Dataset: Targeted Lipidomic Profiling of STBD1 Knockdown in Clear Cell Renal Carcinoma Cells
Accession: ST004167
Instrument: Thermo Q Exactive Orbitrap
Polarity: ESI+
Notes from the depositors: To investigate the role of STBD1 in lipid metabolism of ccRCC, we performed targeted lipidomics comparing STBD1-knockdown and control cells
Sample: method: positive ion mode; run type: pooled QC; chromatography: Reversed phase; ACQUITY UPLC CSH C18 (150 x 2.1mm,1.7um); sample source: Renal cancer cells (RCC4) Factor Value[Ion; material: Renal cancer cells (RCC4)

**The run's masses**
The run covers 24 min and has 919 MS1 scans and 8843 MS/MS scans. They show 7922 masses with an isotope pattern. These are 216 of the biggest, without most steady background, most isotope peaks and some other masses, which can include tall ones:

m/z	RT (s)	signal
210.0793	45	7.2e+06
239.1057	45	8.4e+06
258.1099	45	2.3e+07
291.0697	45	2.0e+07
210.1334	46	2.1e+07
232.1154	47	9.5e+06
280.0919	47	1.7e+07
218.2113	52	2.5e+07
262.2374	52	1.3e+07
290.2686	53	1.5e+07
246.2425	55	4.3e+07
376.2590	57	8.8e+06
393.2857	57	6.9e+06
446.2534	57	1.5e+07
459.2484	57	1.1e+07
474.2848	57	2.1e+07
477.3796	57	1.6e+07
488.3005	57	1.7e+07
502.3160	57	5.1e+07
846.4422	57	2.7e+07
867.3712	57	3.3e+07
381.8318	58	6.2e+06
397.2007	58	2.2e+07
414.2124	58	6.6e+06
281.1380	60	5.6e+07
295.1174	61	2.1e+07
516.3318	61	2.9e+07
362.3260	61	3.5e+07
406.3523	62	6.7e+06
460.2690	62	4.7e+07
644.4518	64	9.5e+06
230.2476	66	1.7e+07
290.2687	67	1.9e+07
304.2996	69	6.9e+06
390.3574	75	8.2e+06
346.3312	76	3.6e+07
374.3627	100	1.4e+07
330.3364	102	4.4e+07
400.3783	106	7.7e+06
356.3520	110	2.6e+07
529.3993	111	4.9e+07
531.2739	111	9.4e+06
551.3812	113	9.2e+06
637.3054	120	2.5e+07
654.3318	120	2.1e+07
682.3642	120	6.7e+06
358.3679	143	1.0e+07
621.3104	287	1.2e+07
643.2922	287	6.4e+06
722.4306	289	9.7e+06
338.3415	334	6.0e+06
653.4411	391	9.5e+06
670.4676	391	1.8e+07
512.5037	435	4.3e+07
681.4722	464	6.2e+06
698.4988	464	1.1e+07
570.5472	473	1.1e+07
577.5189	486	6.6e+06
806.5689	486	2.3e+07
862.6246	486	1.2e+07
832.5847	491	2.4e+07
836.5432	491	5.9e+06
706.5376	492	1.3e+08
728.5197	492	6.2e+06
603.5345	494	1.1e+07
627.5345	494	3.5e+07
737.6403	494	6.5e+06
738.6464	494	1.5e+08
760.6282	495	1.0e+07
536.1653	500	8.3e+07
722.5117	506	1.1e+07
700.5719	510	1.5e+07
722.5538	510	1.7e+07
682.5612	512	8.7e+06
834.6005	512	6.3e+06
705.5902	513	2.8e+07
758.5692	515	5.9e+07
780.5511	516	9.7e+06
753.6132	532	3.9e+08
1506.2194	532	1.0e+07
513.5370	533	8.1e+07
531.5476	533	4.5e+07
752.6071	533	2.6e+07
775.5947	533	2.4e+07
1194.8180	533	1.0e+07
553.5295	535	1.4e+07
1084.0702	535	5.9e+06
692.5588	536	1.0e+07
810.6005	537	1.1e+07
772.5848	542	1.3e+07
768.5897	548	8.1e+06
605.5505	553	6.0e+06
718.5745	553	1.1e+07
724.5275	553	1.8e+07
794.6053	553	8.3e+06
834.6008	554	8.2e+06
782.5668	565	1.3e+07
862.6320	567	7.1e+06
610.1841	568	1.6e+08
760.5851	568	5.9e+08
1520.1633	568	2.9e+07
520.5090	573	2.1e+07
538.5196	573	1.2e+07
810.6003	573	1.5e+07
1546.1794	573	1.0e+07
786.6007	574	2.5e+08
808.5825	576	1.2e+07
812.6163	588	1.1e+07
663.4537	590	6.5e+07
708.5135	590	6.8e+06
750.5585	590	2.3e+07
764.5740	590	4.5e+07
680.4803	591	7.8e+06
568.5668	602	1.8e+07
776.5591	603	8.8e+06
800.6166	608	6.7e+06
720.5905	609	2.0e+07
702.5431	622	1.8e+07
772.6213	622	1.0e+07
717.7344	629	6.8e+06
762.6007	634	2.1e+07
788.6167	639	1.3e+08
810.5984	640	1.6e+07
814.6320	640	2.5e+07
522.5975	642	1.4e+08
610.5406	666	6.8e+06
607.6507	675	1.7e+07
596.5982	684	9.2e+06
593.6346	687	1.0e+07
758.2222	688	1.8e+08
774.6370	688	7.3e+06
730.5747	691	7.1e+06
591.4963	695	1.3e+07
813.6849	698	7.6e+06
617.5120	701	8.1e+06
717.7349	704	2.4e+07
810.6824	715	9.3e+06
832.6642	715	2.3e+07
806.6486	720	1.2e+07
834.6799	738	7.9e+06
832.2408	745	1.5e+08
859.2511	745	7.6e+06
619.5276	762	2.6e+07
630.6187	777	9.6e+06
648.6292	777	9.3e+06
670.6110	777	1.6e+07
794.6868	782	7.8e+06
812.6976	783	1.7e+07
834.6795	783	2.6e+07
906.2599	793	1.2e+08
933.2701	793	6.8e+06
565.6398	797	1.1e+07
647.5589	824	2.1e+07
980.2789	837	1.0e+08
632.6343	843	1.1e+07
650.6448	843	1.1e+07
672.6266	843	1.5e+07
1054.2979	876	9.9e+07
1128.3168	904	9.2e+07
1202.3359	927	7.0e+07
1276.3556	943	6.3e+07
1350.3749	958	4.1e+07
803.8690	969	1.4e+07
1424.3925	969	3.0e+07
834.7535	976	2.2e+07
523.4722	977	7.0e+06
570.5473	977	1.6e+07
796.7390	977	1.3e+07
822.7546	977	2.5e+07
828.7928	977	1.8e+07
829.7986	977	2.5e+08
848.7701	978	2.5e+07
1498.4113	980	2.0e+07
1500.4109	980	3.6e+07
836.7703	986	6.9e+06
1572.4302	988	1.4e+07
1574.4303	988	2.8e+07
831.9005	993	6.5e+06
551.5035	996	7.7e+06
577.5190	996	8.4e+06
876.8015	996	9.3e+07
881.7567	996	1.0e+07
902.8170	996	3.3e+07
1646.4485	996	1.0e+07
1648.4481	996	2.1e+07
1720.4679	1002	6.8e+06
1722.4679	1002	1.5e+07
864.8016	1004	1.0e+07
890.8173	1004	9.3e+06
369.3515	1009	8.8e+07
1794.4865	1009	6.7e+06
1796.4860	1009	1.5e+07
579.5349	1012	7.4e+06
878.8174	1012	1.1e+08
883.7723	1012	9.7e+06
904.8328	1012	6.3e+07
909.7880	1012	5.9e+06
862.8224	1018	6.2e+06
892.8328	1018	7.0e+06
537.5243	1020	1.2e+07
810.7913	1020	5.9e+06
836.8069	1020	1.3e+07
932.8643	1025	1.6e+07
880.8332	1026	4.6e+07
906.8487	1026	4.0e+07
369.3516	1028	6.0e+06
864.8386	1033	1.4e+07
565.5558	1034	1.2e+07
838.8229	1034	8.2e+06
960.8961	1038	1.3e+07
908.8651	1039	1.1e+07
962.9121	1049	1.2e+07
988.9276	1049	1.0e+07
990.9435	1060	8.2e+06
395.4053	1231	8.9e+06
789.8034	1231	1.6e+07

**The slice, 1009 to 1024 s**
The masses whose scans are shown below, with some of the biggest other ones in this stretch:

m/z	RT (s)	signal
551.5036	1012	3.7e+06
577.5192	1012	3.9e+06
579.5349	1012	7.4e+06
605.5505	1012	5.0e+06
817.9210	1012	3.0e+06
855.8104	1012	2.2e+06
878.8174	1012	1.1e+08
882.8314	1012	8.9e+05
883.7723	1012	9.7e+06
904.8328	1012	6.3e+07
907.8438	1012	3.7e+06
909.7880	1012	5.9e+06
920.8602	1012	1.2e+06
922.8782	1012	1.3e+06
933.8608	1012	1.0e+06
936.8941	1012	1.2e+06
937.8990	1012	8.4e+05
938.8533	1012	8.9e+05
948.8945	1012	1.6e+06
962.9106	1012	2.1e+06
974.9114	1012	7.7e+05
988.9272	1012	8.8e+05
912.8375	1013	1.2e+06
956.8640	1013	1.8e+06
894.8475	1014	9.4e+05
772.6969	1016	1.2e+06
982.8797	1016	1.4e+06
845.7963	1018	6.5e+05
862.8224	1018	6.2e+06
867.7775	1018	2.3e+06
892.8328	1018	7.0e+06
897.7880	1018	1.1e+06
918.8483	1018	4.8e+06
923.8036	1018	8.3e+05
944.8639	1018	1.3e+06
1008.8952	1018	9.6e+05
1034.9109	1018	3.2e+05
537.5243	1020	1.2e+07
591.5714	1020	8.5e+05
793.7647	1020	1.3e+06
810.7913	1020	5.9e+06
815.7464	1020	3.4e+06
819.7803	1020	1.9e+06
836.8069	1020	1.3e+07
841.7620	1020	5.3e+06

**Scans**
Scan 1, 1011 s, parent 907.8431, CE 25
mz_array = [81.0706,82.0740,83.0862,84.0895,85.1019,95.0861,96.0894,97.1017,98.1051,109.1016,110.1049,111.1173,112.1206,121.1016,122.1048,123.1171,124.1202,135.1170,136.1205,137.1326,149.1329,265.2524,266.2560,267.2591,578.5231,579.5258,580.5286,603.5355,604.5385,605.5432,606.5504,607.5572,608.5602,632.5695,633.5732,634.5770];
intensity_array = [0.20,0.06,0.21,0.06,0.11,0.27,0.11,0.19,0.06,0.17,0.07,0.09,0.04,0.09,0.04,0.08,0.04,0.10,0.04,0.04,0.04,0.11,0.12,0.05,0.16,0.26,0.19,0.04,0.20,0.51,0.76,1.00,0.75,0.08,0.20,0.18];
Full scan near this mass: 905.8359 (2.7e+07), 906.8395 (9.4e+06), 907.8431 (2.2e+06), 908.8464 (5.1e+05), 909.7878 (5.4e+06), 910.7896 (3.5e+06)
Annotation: Ion formula C56H111N2O6+; adduct and structure open. This ion alone may not settle the call.

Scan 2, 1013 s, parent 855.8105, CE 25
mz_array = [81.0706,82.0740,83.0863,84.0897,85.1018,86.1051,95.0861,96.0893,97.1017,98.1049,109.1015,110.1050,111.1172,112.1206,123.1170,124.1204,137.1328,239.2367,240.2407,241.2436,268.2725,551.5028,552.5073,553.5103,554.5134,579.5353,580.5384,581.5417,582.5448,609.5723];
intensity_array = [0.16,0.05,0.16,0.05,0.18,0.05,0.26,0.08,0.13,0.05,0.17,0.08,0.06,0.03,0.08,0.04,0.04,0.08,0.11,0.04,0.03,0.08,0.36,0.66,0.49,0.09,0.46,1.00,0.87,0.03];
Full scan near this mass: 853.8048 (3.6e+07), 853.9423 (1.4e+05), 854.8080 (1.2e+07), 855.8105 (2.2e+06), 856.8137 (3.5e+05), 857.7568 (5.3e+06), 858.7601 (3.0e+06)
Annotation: Small ions: 109.1015 C8H13+, 95.0861 C7H11+, 85.1018 C6H13+, 83.0863 C6H11+, 81.0706 C6H9+.

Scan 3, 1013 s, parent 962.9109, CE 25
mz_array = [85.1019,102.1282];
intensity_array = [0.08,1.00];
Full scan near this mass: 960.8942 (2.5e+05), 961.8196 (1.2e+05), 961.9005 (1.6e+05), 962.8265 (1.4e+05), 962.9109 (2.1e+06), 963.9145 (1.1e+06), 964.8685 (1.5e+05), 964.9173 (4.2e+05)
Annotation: Ion formula C61H120NO6+; adduct and structure open. (p = 0.99)

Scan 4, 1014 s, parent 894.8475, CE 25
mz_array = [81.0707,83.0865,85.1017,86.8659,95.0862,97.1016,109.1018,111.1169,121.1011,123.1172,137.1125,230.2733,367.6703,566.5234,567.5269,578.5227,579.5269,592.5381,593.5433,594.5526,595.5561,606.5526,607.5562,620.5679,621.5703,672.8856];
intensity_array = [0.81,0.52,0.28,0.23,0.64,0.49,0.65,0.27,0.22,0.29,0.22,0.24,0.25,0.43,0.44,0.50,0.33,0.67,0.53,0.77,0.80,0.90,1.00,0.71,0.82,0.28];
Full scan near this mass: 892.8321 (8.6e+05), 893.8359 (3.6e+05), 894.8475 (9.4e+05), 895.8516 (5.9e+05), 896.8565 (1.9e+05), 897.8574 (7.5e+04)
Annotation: Assigned ions: 109.1018 C8H13+, 95.0862 C7H11+, 81.0707 C6H9+. Ion formula C56H112NO6+; adduct and structure open. (p = 0.95)

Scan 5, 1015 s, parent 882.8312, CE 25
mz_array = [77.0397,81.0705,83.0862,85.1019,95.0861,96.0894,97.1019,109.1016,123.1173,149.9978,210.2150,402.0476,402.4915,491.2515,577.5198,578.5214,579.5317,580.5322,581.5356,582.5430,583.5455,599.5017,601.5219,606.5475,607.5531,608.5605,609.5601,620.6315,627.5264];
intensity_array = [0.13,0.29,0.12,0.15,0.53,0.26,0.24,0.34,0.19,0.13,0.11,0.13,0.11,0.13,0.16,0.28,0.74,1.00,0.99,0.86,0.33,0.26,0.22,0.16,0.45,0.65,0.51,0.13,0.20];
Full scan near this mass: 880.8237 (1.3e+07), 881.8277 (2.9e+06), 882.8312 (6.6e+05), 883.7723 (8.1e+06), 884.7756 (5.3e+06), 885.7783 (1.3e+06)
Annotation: Small ions: 123.1173 C9H15+, 109.1016 C8H13+, 97.1019 C7H13+, 95.0861 C7H11+, 81.0705 C6H9+.

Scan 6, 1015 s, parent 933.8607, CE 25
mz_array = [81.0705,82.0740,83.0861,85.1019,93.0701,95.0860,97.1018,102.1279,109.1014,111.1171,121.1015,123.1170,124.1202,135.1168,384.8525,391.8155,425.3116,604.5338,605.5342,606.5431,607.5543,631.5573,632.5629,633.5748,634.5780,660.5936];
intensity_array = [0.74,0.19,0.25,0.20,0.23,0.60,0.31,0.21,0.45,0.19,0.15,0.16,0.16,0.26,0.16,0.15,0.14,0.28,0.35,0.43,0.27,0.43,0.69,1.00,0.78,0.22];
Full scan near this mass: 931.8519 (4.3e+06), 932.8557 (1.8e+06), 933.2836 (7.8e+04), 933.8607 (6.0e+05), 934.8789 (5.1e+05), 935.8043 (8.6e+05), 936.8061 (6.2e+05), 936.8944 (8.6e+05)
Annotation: Ion formula C58H113N2O6+; adduct and structure open. This ion alone may not settle the call. (p = 0.95)

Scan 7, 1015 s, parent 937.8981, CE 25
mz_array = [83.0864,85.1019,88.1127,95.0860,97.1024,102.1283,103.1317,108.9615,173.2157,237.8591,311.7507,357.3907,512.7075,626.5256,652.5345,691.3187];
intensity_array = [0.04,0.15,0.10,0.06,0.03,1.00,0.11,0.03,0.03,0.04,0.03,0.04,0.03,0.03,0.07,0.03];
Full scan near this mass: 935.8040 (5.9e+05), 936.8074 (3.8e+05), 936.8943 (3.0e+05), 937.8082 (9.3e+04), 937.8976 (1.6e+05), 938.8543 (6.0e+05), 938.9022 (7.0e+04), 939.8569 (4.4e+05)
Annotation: Small ions: 102.1283 C6H16N+, 95.0860 C7H11+, 88.1127 C5H14N+, 85.1019 C6H13+.

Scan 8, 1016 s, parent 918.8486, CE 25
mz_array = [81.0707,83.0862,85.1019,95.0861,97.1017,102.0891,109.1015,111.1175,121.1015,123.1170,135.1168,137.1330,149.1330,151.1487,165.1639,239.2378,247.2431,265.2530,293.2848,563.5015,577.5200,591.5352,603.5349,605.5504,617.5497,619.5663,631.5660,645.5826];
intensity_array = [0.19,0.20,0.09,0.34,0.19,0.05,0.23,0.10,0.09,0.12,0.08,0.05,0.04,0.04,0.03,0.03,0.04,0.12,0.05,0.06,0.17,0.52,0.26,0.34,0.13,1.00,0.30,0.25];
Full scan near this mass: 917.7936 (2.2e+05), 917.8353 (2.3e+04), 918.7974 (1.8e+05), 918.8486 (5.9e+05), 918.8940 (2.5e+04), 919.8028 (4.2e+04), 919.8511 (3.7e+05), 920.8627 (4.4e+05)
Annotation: Fragments: 645.5826 C42H77O4+, 109.1015 C8H13+, 95.0861 C7H11+. [M+NH4]+ of TG 55:2, C58H108O6 (rule-based lipid annotation).

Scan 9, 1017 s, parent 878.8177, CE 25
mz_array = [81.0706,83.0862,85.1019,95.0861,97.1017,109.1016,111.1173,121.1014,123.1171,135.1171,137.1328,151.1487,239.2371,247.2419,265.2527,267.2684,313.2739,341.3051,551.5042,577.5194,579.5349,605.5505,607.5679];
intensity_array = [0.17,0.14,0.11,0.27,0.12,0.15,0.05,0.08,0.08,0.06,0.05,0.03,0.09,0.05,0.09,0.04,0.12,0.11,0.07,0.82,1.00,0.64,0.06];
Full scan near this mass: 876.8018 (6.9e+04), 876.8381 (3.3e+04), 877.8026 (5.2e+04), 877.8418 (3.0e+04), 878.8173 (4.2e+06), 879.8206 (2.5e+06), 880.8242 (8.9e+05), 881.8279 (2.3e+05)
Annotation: Fragment formulas: 95.0861 C7H11+, 81.0706 C6H9+. Lipid: TG 52:1 (C55H104O6, [M+NH4]+).

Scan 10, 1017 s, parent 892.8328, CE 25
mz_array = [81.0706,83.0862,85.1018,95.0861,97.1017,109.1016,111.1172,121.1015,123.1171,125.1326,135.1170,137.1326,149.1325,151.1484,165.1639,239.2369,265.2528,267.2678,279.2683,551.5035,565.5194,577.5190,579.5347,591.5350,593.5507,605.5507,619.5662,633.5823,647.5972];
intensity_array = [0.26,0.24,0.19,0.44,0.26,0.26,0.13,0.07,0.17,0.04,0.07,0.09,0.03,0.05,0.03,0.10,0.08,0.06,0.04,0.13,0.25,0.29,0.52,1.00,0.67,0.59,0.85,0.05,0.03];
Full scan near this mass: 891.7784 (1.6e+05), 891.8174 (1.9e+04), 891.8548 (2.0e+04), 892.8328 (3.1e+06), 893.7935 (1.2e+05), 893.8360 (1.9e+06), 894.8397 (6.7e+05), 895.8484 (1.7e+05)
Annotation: Level 3: TG 53:1 | C56H106O6 | [M+NH4]+. Sum composition; the individual chains are not resolved.

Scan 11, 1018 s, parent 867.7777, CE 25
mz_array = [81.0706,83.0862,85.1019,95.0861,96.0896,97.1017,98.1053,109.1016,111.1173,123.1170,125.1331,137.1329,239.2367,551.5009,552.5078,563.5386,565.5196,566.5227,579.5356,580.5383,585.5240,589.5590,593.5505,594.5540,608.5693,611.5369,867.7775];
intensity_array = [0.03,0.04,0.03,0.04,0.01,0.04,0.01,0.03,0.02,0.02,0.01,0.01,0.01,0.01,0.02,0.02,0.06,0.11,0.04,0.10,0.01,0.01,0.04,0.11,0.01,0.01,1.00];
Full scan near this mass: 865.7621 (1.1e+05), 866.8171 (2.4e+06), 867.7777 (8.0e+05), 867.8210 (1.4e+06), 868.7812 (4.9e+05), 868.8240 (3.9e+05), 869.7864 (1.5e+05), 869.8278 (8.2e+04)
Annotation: Ion formula C55H104NaO5+; adduct and structure open. This ion alone may not settle the call. (p = 0.97) The spectrum may be mixed.

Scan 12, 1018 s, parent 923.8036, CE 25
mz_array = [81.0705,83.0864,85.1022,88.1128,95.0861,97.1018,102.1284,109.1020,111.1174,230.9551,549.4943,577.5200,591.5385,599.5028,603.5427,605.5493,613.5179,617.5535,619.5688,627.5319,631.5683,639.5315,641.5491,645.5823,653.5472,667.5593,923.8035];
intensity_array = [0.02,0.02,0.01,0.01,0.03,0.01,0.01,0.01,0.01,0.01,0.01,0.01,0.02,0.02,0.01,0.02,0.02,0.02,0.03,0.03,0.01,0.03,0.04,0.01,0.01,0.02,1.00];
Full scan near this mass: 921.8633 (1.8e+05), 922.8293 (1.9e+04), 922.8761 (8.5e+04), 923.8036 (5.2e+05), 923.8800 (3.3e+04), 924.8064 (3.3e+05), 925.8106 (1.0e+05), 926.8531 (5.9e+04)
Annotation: Elutes with scan 8, and together they fit one molecule, C58H108O6, as [M+NH4]+ there and [M+Na]+ here. That would make the ion C58H108NaO6+.

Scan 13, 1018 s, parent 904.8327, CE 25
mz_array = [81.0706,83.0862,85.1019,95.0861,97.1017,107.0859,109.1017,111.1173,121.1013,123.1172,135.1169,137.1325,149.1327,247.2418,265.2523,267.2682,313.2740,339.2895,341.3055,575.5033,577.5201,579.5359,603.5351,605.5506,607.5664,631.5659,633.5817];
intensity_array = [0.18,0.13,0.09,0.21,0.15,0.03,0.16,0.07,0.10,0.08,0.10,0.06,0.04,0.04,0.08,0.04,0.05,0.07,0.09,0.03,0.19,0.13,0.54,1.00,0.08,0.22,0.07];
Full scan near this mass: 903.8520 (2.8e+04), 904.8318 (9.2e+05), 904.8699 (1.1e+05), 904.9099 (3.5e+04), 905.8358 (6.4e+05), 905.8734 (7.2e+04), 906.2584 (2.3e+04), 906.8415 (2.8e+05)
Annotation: Fragments: 577.5201 C37H69O4+, 95.0861 C7H11+, 81.0706 C6H9+. Level 3: TG 54:2 | C57H106O6 | [M+NH4]+.

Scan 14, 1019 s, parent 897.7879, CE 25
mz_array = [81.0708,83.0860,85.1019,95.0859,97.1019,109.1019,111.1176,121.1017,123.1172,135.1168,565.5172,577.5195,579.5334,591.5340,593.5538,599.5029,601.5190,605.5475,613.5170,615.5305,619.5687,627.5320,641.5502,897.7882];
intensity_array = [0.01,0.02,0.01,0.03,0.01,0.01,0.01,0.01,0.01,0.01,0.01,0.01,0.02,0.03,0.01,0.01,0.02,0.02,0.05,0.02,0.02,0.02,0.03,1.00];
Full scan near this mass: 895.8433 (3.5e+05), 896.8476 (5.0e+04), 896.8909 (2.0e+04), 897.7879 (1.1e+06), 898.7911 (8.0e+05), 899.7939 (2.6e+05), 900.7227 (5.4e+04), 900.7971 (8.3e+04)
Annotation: Elutes with scan 10, and the two masses fit one molecule, C56H106O6, as [M+NH4]+ there and [M+Na]+ here. The ion is then C56H106NaO6+.

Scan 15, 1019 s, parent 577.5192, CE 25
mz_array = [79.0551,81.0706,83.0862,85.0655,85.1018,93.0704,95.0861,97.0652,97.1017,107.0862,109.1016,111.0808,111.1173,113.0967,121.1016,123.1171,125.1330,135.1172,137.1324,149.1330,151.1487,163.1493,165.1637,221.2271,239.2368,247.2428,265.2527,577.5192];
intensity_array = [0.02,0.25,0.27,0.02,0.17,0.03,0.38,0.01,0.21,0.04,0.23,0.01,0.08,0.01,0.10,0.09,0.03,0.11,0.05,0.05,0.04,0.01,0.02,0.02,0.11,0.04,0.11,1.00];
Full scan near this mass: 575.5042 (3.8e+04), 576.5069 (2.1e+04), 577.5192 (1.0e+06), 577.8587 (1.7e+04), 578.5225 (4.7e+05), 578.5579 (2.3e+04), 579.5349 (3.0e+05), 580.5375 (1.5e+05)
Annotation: Ion formula C37H69O4+; adduct and structure open. (p = 1.00) Class: Glycerolipids.

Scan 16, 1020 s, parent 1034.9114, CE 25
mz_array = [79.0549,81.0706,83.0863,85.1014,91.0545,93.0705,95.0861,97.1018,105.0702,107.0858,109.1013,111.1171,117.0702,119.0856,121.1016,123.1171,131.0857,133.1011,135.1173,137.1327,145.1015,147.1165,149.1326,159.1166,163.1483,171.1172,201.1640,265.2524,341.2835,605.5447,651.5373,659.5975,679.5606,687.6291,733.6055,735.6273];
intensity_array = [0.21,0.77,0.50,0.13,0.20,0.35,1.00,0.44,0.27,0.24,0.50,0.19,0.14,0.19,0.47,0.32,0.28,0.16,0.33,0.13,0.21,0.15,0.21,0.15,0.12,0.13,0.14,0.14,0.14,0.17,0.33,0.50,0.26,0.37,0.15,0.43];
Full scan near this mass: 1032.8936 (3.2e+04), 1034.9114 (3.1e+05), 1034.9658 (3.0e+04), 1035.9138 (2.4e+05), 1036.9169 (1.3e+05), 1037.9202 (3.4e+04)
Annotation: Ion formula probably C67H120NO6+.

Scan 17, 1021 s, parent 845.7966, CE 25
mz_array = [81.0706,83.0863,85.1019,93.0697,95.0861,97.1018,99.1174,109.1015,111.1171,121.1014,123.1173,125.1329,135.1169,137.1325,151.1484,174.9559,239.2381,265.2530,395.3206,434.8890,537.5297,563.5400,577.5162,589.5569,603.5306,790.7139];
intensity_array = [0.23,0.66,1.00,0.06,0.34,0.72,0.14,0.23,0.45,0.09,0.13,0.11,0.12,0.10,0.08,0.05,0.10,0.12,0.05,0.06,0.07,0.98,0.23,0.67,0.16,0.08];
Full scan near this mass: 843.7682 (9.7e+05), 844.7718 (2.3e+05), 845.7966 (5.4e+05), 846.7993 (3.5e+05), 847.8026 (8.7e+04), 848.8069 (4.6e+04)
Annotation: Comes out with scan 11, and together they fit one molecule, C55H104O5, as [M+Na]+ there and [M+H]+ here. The ion is then C55H105O5+.

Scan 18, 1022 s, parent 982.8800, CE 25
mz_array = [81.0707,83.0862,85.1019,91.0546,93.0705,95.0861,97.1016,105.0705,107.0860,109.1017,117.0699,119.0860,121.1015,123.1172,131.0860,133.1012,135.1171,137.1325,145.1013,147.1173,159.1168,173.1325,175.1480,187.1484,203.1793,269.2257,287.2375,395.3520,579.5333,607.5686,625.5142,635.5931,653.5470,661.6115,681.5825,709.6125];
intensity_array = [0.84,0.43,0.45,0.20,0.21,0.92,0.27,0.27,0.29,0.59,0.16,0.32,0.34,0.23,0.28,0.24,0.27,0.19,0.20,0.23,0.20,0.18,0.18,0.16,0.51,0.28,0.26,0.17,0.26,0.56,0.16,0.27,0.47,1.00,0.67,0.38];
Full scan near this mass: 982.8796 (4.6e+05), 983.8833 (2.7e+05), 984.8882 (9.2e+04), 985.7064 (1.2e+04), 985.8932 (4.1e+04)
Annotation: Lipid: TG 60:5 (C63H112O6, [M+NH4]+).

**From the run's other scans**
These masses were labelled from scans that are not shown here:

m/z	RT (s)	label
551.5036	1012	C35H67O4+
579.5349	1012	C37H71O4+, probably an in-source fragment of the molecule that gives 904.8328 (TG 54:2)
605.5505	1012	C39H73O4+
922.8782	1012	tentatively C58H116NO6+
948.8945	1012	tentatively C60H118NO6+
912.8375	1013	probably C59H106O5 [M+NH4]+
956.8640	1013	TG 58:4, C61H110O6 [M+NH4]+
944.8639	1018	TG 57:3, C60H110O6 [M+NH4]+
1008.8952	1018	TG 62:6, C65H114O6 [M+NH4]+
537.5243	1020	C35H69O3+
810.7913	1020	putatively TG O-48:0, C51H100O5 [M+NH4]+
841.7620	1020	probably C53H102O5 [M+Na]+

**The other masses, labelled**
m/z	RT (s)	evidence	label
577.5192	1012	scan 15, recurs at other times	C37H69O4+ (perhaps background, or a peak's tail)
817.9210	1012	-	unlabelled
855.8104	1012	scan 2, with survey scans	probably an isotope peak of 852.8018
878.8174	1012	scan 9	TG 52:1, C55H104O6 [M+NH4]+
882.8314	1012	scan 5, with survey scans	probably an isotope peak of 878.8174
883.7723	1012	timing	probably [M+Na]+ of the molecule that gives 878.8174 (TG 52:1)
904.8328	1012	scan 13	TG 54:2, C57H106O6 [M+NH4]+
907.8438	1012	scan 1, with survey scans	probably an isotope peak of 904.8328, and not the ion that its scan alone suggests
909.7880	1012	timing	probably [M+Na]+ of the molecule that gives 904.8328 (TG 54:2)
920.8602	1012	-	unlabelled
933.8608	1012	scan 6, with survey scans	probably an isotope peak of 930.8484, and not the ion that its scan alone suggests
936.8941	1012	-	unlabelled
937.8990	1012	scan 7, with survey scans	probably an isotope peak of 936.8941
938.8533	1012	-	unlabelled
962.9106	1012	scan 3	C61H120NO6+
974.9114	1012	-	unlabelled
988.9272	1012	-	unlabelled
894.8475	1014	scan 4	C56H112NO6+
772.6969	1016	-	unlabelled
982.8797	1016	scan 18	TG 60:5, C63H112O6 [M+NH4]+
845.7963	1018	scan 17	probably C55H104O5 [M+H]+
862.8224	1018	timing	probably [M+NH4]+ of the molecule that gives 845.7963 (C55H104O5)
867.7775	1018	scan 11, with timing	probably [M+Na]+ of the molecule that gives 845.7963 (C55H104O5)
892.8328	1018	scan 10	TG 53:1, C56H106O6 [M+NH4]+
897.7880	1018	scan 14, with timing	probably [M+Na]+ of the molecule that gives 892.8328 (TG 53:1)
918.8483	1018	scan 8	TG 55:2, C58H108O6 [M+NH4]+
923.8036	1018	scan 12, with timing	probably [M+Na]+ of the molecule that gives 918.8483 (TG 55:2)
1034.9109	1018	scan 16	tentatively C67H120NO6+
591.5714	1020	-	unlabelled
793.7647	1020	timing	probably [M+H]+ of the molecule that gives 810.7913 (putatively TG O-48:0)
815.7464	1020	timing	probably [M+Na]+ of the molecule that gives 810.7913 (putatively TG O-48:0)
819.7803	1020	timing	probably [M+H]+ of the molecule that gives 841.7620 (C53H102O5)
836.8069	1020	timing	probably [M+NH4]+ of the molecule that gives 841.7620 (C53H102O5)

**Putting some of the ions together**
- At 1012 s, 2 masses probably come from one molecule, TG 52:1 (C55H104O6): 878.8174 [M+NH4]+ and 883.7723 [M+Na]+.
- At 1012 s, 3 masses probably come from one molecule, TG 54:2 (C57H106O6): 904.8328 [M+NH4]+, 909.7880 [M+Na]+ and 579.5349 fragment.
- At 1018 s, 2 masses probably come from one molecule, TG 53:1 (C56H106O6): 892.8328 [M+NH4]+ and 897.7880 [M+Na]+.
- At 1018 s, 2 masses probably come from one molecule, TG 55:2 (C58H108O6): 918.8483 [M+NH4]+ and 923.8036 [M+Na]+.
- At 1018 s, 3 masses probably come from one molecule, C55H104O5: 845.7963 [M+H]+, 867.7775 [M+Na]+ and 862.8224 [M+NH4]+.
- At 1020 s, 3 masses probably come from one molecule, putatively TG O-48:0 (C51H100O5): 810.7913 [M+NH4]+, 793.7647 [M+H]+ and 815.7464 [M+Na]+.
- At 1020 s, 3 masses probably come from one molecule, C53H102O5: 841.7620 [M+Na]+, 819.7803 [M+H]+ and 836.8069 [M+NH4]+.